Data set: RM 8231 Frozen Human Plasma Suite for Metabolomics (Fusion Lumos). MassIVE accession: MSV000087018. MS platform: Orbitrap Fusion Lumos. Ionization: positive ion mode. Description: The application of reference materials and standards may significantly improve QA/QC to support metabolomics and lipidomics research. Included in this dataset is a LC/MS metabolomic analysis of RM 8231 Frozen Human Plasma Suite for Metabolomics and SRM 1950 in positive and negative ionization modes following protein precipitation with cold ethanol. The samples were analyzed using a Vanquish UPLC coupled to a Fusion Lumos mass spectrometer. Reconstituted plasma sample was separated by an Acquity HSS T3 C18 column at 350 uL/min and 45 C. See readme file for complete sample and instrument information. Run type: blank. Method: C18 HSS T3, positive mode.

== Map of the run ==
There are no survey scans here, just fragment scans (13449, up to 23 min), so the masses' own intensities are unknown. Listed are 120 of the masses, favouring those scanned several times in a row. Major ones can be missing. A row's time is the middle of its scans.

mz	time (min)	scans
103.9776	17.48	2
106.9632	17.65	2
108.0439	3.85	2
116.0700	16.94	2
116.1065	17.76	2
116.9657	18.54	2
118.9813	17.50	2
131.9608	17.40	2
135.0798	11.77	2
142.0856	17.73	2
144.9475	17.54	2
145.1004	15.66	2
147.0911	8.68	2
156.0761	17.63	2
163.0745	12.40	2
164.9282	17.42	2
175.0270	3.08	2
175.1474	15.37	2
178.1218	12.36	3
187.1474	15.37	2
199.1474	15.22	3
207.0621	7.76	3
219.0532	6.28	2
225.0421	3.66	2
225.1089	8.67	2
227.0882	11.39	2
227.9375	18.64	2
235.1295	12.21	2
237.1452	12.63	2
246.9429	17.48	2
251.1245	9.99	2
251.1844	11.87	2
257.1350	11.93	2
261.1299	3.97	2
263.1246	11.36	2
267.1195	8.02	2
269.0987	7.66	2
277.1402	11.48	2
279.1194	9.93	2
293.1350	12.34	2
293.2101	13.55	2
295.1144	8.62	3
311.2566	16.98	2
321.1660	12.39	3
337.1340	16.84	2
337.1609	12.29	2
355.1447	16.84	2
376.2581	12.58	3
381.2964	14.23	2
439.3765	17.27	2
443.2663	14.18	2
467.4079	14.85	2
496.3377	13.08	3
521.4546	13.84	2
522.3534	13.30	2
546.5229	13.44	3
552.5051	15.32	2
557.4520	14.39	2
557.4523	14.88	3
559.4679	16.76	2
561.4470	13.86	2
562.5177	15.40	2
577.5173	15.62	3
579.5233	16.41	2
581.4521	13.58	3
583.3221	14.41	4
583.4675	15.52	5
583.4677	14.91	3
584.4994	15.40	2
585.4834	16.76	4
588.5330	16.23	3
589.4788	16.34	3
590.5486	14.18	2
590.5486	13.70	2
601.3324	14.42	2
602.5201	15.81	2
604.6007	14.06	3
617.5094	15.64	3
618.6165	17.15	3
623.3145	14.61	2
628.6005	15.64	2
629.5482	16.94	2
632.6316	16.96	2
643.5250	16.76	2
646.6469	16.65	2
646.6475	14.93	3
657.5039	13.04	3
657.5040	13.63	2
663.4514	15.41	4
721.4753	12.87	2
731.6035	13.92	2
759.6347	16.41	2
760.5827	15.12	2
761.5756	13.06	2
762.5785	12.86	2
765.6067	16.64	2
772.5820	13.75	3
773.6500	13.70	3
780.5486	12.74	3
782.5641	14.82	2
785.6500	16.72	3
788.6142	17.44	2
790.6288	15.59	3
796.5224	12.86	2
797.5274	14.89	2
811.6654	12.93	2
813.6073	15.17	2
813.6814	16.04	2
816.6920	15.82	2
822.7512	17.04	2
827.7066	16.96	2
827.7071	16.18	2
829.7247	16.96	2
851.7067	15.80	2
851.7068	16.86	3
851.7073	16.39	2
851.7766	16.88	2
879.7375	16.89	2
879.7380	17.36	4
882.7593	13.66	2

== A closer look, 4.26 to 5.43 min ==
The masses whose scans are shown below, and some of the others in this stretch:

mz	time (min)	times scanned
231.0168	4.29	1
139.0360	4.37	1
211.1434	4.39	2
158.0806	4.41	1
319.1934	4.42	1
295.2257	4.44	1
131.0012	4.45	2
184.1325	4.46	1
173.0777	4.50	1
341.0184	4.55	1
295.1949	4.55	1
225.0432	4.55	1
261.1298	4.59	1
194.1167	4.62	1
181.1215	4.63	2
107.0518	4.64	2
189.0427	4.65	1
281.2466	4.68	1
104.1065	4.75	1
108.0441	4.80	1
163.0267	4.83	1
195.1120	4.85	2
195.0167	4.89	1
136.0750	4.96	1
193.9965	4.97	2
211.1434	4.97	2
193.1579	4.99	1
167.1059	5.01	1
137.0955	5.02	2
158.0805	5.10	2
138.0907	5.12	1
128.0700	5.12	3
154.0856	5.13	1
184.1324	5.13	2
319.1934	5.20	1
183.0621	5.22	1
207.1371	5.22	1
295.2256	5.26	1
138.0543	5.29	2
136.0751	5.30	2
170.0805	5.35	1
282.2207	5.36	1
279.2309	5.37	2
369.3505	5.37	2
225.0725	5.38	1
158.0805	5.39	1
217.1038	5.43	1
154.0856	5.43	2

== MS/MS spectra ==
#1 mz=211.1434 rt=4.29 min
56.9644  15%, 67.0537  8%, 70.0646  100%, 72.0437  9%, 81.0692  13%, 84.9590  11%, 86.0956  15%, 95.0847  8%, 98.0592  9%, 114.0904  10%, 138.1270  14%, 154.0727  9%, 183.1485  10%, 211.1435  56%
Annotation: Tentative: Cyclo(proline-leucine) (C11H18N2O2, [M+H]+), CC(C)CC1NC(=O)C2CCCN2C1=O, or a close isomer.
Annotated peaks:
  211.1435 C11H19N2O2+ precursor
  183.1485 C10H19N2O+ loss of CO
  138.1270 C9H16N+ loss of C2H3NO2
  114.0904 C6H12NO+ loss of C5H7NO
  98.0592 C5H8NO+
  86.0956 C5H12N+
  72.0437 C3H6NO+
  70.0646 C4H8N+

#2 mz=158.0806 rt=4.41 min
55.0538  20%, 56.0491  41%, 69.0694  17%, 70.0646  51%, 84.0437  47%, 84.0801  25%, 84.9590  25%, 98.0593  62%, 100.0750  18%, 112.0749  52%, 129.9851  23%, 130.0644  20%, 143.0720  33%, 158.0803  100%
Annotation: Composition C7H12NO3+; not identified further.
Annotated peaks:
  158.0803 C7H12NO3+ precursor
  112.0749 C6H10NO+ loss of CH2O2
  100.0750 C5H10NO+ loss of C2H2O2
  98.0593 C5H8NO+ loss of C2H4O2
  84.0801 C5H10N+ loss of C2H2O3
  84.0437 C4H6NO+ loss of C3H6O2
  70.0646 C4H8N+ loss of C3H4O3
  69.0694 C5H9+ loss of C2H3NO3
  56.0491 C3H6N+
  55.0538 C4H7+

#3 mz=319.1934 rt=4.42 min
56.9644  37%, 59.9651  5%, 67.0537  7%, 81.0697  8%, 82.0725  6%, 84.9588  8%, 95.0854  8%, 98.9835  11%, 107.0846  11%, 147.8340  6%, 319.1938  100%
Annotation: Low-mass fragments fit 107.0846 C8H11+, 95.0854 C7H11+, 81.0697 C6H9+, 67.0537 C5H7+.

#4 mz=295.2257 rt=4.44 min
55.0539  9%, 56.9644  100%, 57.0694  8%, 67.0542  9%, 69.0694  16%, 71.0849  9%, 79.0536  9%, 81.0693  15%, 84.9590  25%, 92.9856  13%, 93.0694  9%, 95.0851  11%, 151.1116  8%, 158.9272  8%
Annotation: Composition C18H31O3+; not identified further. Much of the strong signal is not assigned to this ion.

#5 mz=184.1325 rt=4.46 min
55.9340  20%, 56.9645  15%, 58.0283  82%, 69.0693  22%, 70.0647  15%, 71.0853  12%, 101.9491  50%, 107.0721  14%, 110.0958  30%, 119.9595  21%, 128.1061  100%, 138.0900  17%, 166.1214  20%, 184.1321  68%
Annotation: [M+H]+ of C10H17NO2; probably Methyprylon, CCC1(CC)C(=O)NCC(C)C1=O or a near isomer.
Annotated peaks:
  184.1321 C10H18NO2+ precursor
  166.1214 C10H16NO+ loss of H2O
  138.0900 C8H12NO+ loss of C2H6O
  128.1061 C7H14NO+ loss of C3H4O
  110.0958 C7H12N+ loss of C3H6O2
  107.0721 C7H9N+•
  71.0853 C5H11+
  70.0647 C4H8N+
  69.0693 C5H9+
  58.0283 C2H4NO+
Possible structures for C10H17NO2 [M+H]+ (probability):
  Methyprylon, CCC1(CC)C(=O)NCC(C)C1=O, p=0.32
  other, p=0.68

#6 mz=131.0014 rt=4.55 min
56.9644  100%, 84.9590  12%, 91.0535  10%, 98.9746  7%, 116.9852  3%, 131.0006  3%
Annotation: Probably not a sample metabolite as such: calcium adduct ion, CaC3H7O3+.

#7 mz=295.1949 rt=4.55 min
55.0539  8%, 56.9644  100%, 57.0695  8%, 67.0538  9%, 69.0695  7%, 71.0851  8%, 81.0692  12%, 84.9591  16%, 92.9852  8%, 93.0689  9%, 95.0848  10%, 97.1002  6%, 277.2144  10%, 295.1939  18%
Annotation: Low-mass fragments fit 95.0848 C7H11+, 93.0689 C7H9+, 81.0692 C6H9+, 71.0851 C5H11+, 69.0695 C5H9+, 67.0538 C5H7+, 57.0695 C4H9+, 55.0539 C4H7+.

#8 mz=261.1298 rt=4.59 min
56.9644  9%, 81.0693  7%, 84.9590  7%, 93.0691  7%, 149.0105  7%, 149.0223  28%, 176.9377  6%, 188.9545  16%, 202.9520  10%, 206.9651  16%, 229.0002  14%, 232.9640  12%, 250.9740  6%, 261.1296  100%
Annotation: Low-mass fragments fit 93.0691 C7H9+, 81.0693 C6H9+.

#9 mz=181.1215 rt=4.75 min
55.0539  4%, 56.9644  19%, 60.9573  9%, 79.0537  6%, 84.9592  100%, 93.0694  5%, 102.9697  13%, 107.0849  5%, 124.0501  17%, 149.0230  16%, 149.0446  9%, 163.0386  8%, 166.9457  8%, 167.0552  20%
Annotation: Low-mass fragments fit 93.0694 C7H9+, 79.0537 C6H7+.

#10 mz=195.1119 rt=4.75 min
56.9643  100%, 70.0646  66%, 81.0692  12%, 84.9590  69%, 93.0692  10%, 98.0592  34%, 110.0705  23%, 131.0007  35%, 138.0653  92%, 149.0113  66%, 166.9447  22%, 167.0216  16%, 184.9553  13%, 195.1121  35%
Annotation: Ion formula probably C10H15N2O2+. Much of the strong signal is not assigned to this ion.

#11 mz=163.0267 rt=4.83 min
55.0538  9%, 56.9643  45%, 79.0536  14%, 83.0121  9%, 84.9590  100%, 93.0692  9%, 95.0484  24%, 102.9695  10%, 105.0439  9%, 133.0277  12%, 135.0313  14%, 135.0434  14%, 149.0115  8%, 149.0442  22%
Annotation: Precursor loses CO to 135.0313. Low-mass fragments fit 83.0121 C4H3O2+, 55.0538 C4H7+.

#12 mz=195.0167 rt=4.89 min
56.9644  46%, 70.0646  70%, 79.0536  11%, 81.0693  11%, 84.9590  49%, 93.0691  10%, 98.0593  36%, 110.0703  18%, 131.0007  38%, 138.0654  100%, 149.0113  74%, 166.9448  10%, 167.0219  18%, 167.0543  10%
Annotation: Precursor loses CO to 167.0219, CH2O2 to 149.0113, CH2O2 + H2O to 131.0007.

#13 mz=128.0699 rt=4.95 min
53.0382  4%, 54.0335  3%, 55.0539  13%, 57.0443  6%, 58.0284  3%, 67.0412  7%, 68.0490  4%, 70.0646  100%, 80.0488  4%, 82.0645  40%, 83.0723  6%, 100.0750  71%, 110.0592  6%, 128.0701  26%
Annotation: Composition C6H10NO2+; not identified further.
Annotated peaks:
  128.0701 C6H10NO2+ precursor
  110.0592 C6H8NO+ loss of H2O
  100.0750 C5H10NO+ loss of CO
  82.0645 C5H8N+ loss of CH2O2
  70.0646 C4H8N+ loss of C2H2O2
  68.0490 C4H6N+ loss of C2H4O2
  55.0539 C4H7+ loss of C2H3NO2

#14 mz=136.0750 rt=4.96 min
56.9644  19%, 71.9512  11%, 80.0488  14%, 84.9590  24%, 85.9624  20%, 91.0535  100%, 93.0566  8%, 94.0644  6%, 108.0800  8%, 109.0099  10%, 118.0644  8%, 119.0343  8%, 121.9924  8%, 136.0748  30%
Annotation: Composition C8H10NO+; not identified further. A better scan would help confirm this.
Annotated peaks:
  136.0748 C8H10NO+ precursor
  118.0644 C8H8N+ loss of H2O
  108.0800 C7H10N+ loss of CO
  94.0644 C6H8N+ loss of C2H2O
  91.0535 C7H7+ loss of CH3NO
  80.0488 C5H6N+ loss of C3H4O

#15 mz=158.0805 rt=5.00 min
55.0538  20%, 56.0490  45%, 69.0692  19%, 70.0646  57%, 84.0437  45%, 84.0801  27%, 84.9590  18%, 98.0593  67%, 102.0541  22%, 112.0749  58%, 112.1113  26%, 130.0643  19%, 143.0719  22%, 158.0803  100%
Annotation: Ion C7H12NO3+, likely [M+H]+ of C7H11NO3; structure open.
Annotated peaks:
  158.0803 C7H12NO3+ precursor
  112.0749 C6H10NO+ loss of CH2O2
  102.0541 C4H8NO2+ loss of C3H4O
  98.0593 C5H8NO+ loss of C2H4O2
  84.0801 C5H10N+ loss of C2H2O3
  84.0437 C4H6NO+ loss of C3H6O2
  70.0646 C4H8N+ loss of C3H4O3
  69.0692 C5H9+ loss of C2H3NO3
  56.0490 C3H6N+
  55.0538 C4H7+

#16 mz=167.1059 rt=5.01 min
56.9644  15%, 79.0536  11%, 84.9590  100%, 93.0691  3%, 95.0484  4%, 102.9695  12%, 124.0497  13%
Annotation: Composition C10H15O2+; not identified further. Much of the strong signal is not assigned to this ion.

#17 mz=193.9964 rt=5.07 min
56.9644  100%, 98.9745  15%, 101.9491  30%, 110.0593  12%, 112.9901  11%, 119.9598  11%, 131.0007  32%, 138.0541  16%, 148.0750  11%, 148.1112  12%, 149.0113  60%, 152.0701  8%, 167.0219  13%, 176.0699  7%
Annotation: Probably not a sample metabolite as such: calcium adduct ion, CaC3H8NO6+.

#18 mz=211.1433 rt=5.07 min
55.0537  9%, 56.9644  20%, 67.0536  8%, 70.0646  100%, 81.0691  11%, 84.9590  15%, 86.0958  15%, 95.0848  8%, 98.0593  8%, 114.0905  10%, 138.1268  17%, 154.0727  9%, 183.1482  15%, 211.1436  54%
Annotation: [M+H]+ of C11H18N2O2; probably Cyclo(proline-leucine), CC(C)CC1NC(=O)C2CCCN2C1=O or a near isomer.
Annotated peaks:
  211.1436 C11H19N2O2+ precursor
  183.1482 C10H19N2O+ loss of CO
  138.1268 C9H16N+ loss of C2H3NO2
  114.0905 C6H12NO+ loss of C5H7NO
  98.0593 C5H8NO+
  95.0848 C7H11+
  86.0958 C5H12N+
  81.0691 C6H9+
  70.0646 C4H8N+
  67.0536 C5H7+
  55.0537 C4H7+
Possible structures for C11H18N2O2 [M+H]+ (probability):
  Cyclo(proline-leucine), CC(C)CC1NC(=O)C2CCCN2C1=O, p=0.37
  other, p=0.63

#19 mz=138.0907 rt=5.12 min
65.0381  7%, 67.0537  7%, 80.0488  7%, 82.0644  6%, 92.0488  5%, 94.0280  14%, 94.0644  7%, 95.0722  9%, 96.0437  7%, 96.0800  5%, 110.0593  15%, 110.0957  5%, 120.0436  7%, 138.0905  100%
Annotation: Composition C8H12NO+; not identified further.
Annotated peaks:
  138.0905 C8H12NO+ precursor
  110.0957 C7H12N+ loss of CO
  110.0593 C6H8NO+ loss of C2H4
  96.0800 C6H10N+ loss of C2H2O
  96.0437 C5H6NO+ loss of C3H6
  94.0644 C6H8N+ loss of C2H4O
  94.0280 C5H4NO+ loss of C3H8
  92.0488 C6H6N+ loss of C2H6O
  82.0644 C5H8N+ loss of C3H4O
  80.0488 C5H6N+ loss of C3H6O
  67.0537 C5H7+ loss of C3H5NO
  65.0381 C5H5+ loss of C3H7NO

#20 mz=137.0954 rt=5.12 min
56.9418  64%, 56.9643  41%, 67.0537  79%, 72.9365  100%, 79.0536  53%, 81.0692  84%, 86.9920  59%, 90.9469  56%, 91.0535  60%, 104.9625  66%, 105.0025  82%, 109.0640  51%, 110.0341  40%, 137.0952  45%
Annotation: Ion formula probably C9H13O+.

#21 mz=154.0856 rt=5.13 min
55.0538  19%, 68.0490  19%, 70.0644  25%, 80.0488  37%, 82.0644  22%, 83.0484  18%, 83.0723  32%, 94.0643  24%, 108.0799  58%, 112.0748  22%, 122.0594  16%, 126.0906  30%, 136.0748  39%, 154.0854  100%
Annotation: Composition C8H12NO2+; not identified further.
Annotated peaks:
  154.0854 C8H12NO2+ precursor
  136.0748 C8H10NO+ loss of H2O
  126.0906 C7H12NO+ loss of CO
  122.0594 C7H8NO+ loss of CH4O
  112.0748 C6H10NO+ loss of C2H2O
  108.0799 C7H10N+ loss of CH2O2
  94.0643 C6H8N+ loss of C2H4O2
  83.0484 C5H7O+ loss of C3H5NO
  82.0644 C5H8N+ loss of C3H4O2
  80.0488 C5H6N+ loss of C3H6O2
  70.0644 C4H8N+ loss of C4H4O2
  68.0490 C4H6N+ loss of C4H6O2
  55.0538 C4H7+ loss of C4H5NO2

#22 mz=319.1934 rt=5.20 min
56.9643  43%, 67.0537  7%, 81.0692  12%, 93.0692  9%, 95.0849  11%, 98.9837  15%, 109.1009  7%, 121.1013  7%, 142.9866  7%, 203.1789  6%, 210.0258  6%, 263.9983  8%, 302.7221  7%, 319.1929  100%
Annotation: Low-mass fragments fit 109.1009 C8H13+, 95.0849 C7H11+, 93.0692 C7H9+, 81.0692 C6H9+, 67.0537 C5H7+.

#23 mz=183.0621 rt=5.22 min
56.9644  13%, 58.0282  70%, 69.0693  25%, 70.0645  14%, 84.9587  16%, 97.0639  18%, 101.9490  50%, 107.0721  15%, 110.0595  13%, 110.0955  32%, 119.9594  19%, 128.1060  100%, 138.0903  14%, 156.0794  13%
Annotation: Low-mass fragments fit 110.0595 C6H8NO+, 97.0639 C6H9O+, 69.0693 C5H9+, 58.0282 C2H4NO+.

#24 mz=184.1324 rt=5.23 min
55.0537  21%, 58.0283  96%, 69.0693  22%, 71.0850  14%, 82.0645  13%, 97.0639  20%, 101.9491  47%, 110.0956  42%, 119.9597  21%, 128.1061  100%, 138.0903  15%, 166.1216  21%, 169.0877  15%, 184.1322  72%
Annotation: [M+H]+ of C10H17NO2; probably Methyprylon, CCC1(CC)C(=O)NCC(C)C1=O or a near isomer.
Annotated peaks:
  184.1322 C10H18NO2+ precursor
  166.1216 C10H16NO+ loss of H2O
  138.0903 C8H12NO+ loss of C2H6O
  128.1061 C7H14NO+ loss of C3H4O
  110.0956 C7H12N+ loss of C3H6O2
  97.0639 C6H9O+ loss of C4H9NO
  82.0645 C5H8N+
  71.0850 C5H11+
  69.0693 C5H9+
  58.0283 C2H4NO+
  55.0537 C4H7+
Possible structures for C10H17NO2 [M+H]+ (probability):
  Methyprylon, CCC1(CC)C(=O)NCC(C)C1=O, p=0.32
  other, p=0.68

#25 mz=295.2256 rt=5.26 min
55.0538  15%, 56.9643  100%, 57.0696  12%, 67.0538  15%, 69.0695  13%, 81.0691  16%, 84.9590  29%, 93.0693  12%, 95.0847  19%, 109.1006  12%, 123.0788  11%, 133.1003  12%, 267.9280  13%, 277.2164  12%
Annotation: Composition C18H31O3+; not identified further.

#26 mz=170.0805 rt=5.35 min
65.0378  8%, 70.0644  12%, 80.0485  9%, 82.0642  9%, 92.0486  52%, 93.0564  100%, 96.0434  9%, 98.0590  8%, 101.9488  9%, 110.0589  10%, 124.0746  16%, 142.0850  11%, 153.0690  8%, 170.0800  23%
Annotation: Ion C8H12NO3+, likely [M+H]+ of C8H11NO3; structure open.
Annotated peaks:
  170.0800 C8H12NO3+ precursor
  142.0850 C7H12NO2+ loss of CO
  124.0746 C7H10NO+ loss of CH2O2
  110.0589 C6H8NO+ loss of C2H4O2
  98.0590 C5H8NO+ loss of C3H4O2
  96.0434 C5H6NO+ loss of C3H6O2
  93.0564 C6H7N+•
  92.0486 C6H6N+ loss of C2H6O3
  82.0642 C5H8N+ loss of C3H4O3
  80.0485 C5H6N+ loss of C3H6O3
  70.0644 C4H8N+
  65.0378 C5H5+
Possible structures for C8H11NO3 [M+H]+ (probability):
  pyridoxine, Cc1ncc(CO)c(CO)c1O, p=0.12
  2-hydroxy-1-[1-(2-hydroxyethyl)pyrrol-2-yl]ethanone, O=C(CO)c1cccn1CCO, p=0.06
  7-(hydroxymethyl)-2,3-dihydro-1H-pyrrolizine-1,2-diol, OCc1ccn2c1C(O)C(O)C2, p=0.04
  other, p=0.78

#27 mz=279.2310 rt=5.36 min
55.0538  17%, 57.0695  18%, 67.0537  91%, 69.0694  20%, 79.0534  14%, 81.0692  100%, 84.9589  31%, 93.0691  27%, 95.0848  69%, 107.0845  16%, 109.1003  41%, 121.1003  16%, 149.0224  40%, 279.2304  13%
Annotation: Composition C18H31O2+; not identified further.
Annotated peaks:
  279.2304 C18H31O2+ precursor
  121.1003 C9H13+
  109.1003 C8H13+
  107.0845 C8H11+
  95.0848 C7H11+
  93.0691 C7H9+
  81.0692 C6H9+
  79.0534 C6H7+
  69.0694 C5H9+
  67.0537 C5H7+
  57.0695 C4H9+
  55.0538 C4H7+

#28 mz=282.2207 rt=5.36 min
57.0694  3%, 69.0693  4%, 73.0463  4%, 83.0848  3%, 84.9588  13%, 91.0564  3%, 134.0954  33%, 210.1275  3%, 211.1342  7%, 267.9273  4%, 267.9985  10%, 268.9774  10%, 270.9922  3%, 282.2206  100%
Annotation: Composition C20H28N+; not identified further. Likely class: Benzene and substituted derivatives.
Annotated peaks:
  282.2206 C20H28N+ precursor
  211.1342 C15H17N+•
  134.0954 C9H12N+
  83.0848 C6H11+
  69.0693 C5H9+
  57.0694 C4H9+
Possible structures for C20H27N [M+H]+ (probability):
  N-phenyl-4-(2,4,4-trimethylpentan-2-yl)aniline, CC(C)(C)CC(C)(C)c1ccc(Nc2ccccc2)cc1, p=0.14
  DBDPA, CC(C)(C)c1ccc(Nc2ccc(C(C)(C)C)cc2)cc1, p=0.04
  other, p=0.82

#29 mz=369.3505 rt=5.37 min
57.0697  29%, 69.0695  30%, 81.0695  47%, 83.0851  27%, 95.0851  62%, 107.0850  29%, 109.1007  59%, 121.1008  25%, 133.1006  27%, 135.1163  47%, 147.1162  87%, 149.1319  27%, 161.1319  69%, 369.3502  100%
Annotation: Composition C27H45+; not identified further.
Annotated peaks:
  369.3502 C27H45+ precursor
  161.1319 C12H17+
  149.1319 C11H17+
  147.1162 C11H15+
  135.1163 C10H15+
  133.1006 C10H13+
  121.1008 C9H13+
  109.1007 C8H13+
  107.0850 C8H11+
  95.0851 C7H11+
  83.0851 C6H11+
  81.0695 C6H9+
  69.0695 C5H9+
  57.0697 C4H9+

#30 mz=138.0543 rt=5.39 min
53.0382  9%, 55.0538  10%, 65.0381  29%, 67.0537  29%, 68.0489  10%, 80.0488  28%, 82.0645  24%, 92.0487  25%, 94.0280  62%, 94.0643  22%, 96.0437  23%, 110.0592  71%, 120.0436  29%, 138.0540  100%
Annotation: Composition C7H8NO2+; not identified further.
Annotated peaks:
  138.0540 C7H8NO2+ precursor
  120.0436 C7H6NO+ loss of H2O
  110.0592 C6H8NO+ loss of CO
  96.0437 C5H6NO+ loss of C2H2O
  94.0643 C6H8N+ loss of CO2
  94.0280 C5H4NO+ loss of C2H4O
  92.0487 C6H6N+ loss of CH2O2
  82.0645 C5H8N+ loss of C2O2
  80.0488 C5H6N+ loss of C2H2O2
  68.0489 C4H6N+ loss of C3H2O2
  67.0537 C5H7+ loss of C2HNO2
  65.0381 C5H5+ loss of C2H3NO2
  55.0538 C4H7+ loss of C3HNO2
  53.0382 C4H5+ loss of C3H3NO2

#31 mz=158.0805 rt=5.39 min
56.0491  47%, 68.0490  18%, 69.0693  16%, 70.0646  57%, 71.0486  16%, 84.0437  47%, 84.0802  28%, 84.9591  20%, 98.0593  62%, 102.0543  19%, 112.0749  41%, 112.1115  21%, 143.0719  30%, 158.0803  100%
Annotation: Composition C7H12NO3+; not identified further.
Annotated peaks:
  158.0803 C7H12NO3+ precursor
  112.0749 C6H10NO+ loss of CH2O2
  102.0543 C4H8NO2+ loss of C3H4O
  98.0593 C5H8NO+ loss of C2H4O2
  84.0802 C5H10N+ loss of C2H2O3
  84.0437 C4H6NO+ loss of C3H6O2
  71.0486 C4H7O+ loss of C3H5NO2
  70.0646 C4H8N+ loss of C3H4O3
  69.0693 C5H9+ loss of C2H3NO3
  68.0490 C4H6N+ loss of C3H6O3
  56.0491 C3H6N+

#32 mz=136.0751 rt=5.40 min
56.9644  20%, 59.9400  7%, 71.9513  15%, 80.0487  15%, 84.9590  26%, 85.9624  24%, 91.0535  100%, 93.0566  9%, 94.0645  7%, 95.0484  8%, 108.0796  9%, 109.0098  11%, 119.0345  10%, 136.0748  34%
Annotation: Composition C8H10NO+; not identified further.
Annotated peaks:
  136.0748 C8H10NO+ precursor
  108.0796 C7H10N+ loss of CO
  95.0484 C6H7O+ loss of C2H3N
  94.0645 C6H8N+ loss of C2H2O
  91.0535 C7H7+ loss of CH3NO
  80.0487 C5H6N+ loss of C3H4O

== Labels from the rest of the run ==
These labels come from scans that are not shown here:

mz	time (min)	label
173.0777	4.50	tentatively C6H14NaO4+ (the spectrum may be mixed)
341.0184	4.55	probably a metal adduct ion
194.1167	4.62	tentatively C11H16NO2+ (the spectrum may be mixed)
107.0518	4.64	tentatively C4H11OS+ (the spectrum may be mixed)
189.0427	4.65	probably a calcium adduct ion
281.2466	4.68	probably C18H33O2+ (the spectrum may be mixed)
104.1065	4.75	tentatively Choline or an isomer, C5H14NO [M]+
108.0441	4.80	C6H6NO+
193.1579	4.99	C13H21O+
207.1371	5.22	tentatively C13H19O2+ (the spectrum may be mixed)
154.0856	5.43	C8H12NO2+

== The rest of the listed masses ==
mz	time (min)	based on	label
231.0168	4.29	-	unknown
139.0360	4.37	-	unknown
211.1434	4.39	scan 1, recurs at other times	tentatively Cyclo(proline-leucine) or an isomer, C11H18N2O2 [M+H]+ (perhaps background, or a peak's tail)
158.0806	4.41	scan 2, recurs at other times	C7H12NO3+ (perhaps background, or a peak's tail)
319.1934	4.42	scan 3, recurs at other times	unknown (perhaps background, or a peak's tail)
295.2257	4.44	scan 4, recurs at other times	probably C18H31O3+ (the spectrum may be mixed) (perhaps background, or a peak's tail)
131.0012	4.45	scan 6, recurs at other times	probably a calcium adduct ion (perhaps background, or a peak's tail)
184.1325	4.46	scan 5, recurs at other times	likely Methyprylon or an isomer, C10H17NO2 [M+H]+ (perhaps background, or a peak's tail)
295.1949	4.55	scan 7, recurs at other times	unknown (perhaps background, or a peak's tail)
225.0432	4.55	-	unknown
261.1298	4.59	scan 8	unknown
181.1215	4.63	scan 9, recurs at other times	unknown (perhaps background, or a peak's tail)
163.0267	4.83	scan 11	unknown
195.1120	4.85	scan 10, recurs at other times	tentatively C10H15N2O2+ (the spectrum may be mixed) (perhaps background, or a peak's tail)
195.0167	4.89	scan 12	unknown
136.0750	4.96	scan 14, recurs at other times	probably C8H10NO+ (perhaps background, or a peak's tail)
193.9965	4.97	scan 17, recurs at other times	probably a calcium adduct ion (perhaps background, or a peak's tail)
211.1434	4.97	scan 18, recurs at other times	likely Cyclo(proline-leucine) or an isomer, C11H18N2O2 [M+H]+ (perhaps background, or a peak's tail)
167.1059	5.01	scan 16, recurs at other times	probably C10H15O2+ (the spectrum may be mixed) (perhaps background, or a peak's tail)
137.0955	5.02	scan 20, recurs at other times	tentatively C9H13O+ (perhaps background, or a peak's tail)
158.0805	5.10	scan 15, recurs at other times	probably C7H11NO3 [M+H]+ (perhaps background, or a peak's tail)
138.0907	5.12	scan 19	C8H12NO+
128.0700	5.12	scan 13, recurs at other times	C6H10NO2+ (perhaps background, or a peak's tail)
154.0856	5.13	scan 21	C8H12NO2+
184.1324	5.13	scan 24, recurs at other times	likely Methyprylon or an isomer, C10H17NO2 [M+H]+ (perhaps background, or a peak's tail)
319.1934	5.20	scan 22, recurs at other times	unknown (perhaps background, or a peak's tail)
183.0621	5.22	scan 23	unknown
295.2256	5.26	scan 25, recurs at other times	probably C18H31O3+ (perhaps background, or a peak's tail)
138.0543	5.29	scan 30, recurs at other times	C7H8NO2+ (perhaps background, or a peak's tail)
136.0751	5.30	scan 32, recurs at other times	C8H10NO+ (perhaps background, or a peak's tail)
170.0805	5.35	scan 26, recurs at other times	probably C8H11NO3 [M+H]+ (perhaps background, or a peak's tail)
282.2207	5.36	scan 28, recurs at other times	C20H28N+ (perhaps background, or a peak's tail)
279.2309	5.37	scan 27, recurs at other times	C18H31O2+ (perhaps background, or a peak's tail)
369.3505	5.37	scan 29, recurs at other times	C27H45+ (perhaps background, or a peak's tail)
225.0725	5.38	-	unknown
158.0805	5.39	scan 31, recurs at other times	C7H12NO3+ (perhaps background, or a peak's tail)
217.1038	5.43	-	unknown